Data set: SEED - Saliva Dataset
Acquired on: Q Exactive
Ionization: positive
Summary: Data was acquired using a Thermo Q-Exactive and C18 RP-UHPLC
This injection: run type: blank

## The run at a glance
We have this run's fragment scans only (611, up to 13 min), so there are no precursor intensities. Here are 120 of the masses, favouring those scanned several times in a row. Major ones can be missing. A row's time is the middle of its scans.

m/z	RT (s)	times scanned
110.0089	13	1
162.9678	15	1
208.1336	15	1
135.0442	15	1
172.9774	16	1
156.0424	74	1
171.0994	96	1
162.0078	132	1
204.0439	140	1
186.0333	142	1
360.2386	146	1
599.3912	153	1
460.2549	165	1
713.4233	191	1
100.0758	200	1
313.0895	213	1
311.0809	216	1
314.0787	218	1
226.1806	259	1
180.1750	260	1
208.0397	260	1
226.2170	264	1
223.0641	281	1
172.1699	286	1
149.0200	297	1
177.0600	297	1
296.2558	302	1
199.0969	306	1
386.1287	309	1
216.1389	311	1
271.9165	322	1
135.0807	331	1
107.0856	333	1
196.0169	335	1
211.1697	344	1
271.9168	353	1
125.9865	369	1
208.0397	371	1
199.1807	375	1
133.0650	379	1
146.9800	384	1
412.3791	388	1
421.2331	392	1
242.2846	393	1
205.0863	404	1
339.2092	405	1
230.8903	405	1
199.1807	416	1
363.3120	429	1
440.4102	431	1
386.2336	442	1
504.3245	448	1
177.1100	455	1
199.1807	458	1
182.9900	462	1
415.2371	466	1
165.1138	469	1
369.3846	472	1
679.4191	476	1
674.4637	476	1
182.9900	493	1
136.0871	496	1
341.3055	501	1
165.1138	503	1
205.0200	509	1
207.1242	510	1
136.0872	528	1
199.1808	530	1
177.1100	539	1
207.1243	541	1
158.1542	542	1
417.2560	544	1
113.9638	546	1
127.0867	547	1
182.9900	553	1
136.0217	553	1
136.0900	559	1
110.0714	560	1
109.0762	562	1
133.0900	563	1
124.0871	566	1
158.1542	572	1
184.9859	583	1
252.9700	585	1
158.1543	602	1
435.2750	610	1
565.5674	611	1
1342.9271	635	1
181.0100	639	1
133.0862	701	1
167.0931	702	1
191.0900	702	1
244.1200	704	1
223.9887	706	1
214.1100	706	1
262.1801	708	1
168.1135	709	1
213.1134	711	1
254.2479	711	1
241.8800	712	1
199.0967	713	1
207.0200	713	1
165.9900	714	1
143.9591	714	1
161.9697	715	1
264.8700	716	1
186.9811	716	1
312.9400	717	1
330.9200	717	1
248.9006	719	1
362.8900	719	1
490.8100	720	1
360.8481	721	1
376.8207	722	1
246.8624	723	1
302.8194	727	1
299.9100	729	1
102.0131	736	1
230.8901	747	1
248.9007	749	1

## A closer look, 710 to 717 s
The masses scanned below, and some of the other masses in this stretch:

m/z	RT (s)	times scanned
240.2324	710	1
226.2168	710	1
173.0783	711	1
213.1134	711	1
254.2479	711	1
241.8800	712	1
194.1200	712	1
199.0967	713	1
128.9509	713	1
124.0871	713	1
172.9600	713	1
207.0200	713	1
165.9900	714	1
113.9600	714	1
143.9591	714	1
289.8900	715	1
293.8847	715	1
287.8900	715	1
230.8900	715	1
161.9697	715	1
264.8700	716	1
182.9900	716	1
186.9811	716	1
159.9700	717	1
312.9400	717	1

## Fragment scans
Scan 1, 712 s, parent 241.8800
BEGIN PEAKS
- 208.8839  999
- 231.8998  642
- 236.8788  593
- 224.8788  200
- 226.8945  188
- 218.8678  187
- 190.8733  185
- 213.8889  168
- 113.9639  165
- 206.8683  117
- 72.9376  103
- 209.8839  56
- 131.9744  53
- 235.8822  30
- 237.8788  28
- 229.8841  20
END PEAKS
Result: Likely inorganic or metal-containing ion. Estimated probability 0.80.

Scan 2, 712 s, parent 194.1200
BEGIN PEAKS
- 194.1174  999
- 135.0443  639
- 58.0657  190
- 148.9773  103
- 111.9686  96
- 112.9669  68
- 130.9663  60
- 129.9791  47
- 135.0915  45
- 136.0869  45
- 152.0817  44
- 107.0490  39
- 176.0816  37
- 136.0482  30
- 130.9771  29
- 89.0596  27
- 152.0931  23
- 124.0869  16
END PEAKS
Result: Likely formula C11H15NO2 ([M+H]+, ion C11H16NO2+). Estimated probability 0.84.
Peaks:
- 194.1174 C11H16NO2+ (precursor)
- 135.0443 C8H7O2+ (C3H9N lost)
- 107.0490 C7H7O+ (C4H9NO lost)
- 58.0657 C3H8N+ (C8H8O2 lost)

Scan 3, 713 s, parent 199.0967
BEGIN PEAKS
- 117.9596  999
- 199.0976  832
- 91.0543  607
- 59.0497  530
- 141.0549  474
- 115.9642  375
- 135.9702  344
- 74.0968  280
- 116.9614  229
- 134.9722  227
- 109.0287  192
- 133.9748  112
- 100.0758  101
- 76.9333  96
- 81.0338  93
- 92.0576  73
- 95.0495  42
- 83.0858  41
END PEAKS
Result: Best ion formula, uncertain: C10H15O4+. This scan alone may not settle the call.

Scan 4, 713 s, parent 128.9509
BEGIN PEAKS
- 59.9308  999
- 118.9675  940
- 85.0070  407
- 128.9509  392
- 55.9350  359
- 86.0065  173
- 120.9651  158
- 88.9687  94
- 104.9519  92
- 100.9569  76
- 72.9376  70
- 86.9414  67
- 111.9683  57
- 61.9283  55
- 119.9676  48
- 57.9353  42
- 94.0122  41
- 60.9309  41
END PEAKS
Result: Likely inorganic or metal-containing ion. Estimated probability 0.80.

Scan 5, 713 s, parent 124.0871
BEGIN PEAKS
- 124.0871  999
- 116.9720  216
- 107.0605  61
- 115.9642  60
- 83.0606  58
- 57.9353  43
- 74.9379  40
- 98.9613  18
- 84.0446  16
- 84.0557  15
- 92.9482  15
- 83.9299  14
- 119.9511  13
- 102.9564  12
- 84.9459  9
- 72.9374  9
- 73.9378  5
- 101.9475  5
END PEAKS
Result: Likely formula C6H9N3 ([M+H]+, ion C6H10N3+).

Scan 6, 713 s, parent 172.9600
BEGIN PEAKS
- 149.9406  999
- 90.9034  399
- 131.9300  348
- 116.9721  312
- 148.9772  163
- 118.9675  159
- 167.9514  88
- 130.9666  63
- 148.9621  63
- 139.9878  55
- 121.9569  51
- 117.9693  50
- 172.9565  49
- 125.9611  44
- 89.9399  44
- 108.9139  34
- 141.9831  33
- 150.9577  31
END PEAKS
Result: Likely inorganic or metal-containing ion. Estimated probability 0.80.

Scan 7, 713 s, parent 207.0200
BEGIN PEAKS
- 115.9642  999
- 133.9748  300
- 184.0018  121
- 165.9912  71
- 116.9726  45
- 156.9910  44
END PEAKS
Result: Likely inorganic or metal-containing ion. This scan alone may not settle the call. Estimated probability 0.78.

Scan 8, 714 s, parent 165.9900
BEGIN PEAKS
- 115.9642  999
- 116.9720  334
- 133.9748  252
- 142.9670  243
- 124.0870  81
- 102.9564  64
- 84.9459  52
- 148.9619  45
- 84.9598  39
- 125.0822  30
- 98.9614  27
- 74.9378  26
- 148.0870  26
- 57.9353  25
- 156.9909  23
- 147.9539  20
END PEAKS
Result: Likely inorganic or metal-containing ion. Estimated probability 0.80.

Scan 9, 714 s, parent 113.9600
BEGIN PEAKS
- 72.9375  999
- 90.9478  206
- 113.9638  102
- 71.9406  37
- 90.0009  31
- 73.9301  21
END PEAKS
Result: Likely inorganic or metal-containing ion. Estimated probability 0.80.

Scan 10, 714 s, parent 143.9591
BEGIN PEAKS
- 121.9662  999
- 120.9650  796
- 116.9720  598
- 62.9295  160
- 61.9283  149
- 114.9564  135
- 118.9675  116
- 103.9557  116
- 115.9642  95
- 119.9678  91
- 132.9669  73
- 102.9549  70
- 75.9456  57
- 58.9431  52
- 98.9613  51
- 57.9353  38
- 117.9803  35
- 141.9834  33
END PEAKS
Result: Likely inorganic or metal-containing ion. Estimated probability 0.80.

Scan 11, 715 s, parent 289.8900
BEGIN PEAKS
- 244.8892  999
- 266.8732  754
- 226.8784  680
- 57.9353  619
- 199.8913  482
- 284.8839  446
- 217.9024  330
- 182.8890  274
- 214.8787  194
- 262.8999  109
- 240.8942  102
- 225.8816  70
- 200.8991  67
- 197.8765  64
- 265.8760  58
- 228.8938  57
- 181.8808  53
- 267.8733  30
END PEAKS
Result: Likely inorganic or metal-containing ion. Estimated probability 0.80.

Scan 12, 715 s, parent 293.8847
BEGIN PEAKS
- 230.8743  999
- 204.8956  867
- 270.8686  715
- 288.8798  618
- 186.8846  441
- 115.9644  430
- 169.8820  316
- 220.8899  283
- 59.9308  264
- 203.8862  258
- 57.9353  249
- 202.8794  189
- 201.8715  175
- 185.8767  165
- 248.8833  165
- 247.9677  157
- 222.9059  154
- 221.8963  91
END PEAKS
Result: Likely inorganic or metal-containing ion. Estimated probability 0.80.

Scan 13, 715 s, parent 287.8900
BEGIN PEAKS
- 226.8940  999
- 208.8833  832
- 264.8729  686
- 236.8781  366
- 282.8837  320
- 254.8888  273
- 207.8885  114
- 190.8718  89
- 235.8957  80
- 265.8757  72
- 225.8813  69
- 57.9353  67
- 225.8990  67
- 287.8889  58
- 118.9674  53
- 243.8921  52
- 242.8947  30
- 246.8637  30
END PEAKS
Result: Likely inorganic or metal-containing ion. Estimated probability 0.80.

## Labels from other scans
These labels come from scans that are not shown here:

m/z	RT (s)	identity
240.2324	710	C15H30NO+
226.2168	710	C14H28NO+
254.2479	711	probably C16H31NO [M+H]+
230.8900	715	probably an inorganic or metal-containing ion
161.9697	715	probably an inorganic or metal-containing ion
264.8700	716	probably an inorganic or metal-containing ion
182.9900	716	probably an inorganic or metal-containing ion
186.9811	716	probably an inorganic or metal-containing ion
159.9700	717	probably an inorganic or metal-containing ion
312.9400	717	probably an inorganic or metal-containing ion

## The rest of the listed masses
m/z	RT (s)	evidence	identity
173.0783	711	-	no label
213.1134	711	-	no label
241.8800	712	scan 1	probably an inorganic or metal-containing ion
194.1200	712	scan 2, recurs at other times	probably C11H15NO2 [M+H]+ (perhaps background, or a peak's tail)
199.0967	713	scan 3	tentatively C10H15O4+
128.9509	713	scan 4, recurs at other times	probably an inorganic or metal-containing ion (perhaps background, or a peak's tail)
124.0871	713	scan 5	probably C6H9N3 [M+H]+
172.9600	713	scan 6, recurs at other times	probably an inorganic or metal-containing ion (perhaps background, or a peak's tail)
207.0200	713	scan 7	probably an inorganic or metal-containing ion
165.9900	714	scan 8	probably an inorganic or metal-containing ion
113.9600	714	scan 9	probably an inorganic or metal-containing ion
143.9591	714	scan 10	probably an inorganic or metal-containing ion
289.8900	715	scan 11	probably an inorganic or metal-containing ion
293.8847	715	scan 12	probably an inorganic or metal-containing ion
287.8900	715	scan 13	probably an inorganic or metal-containing ion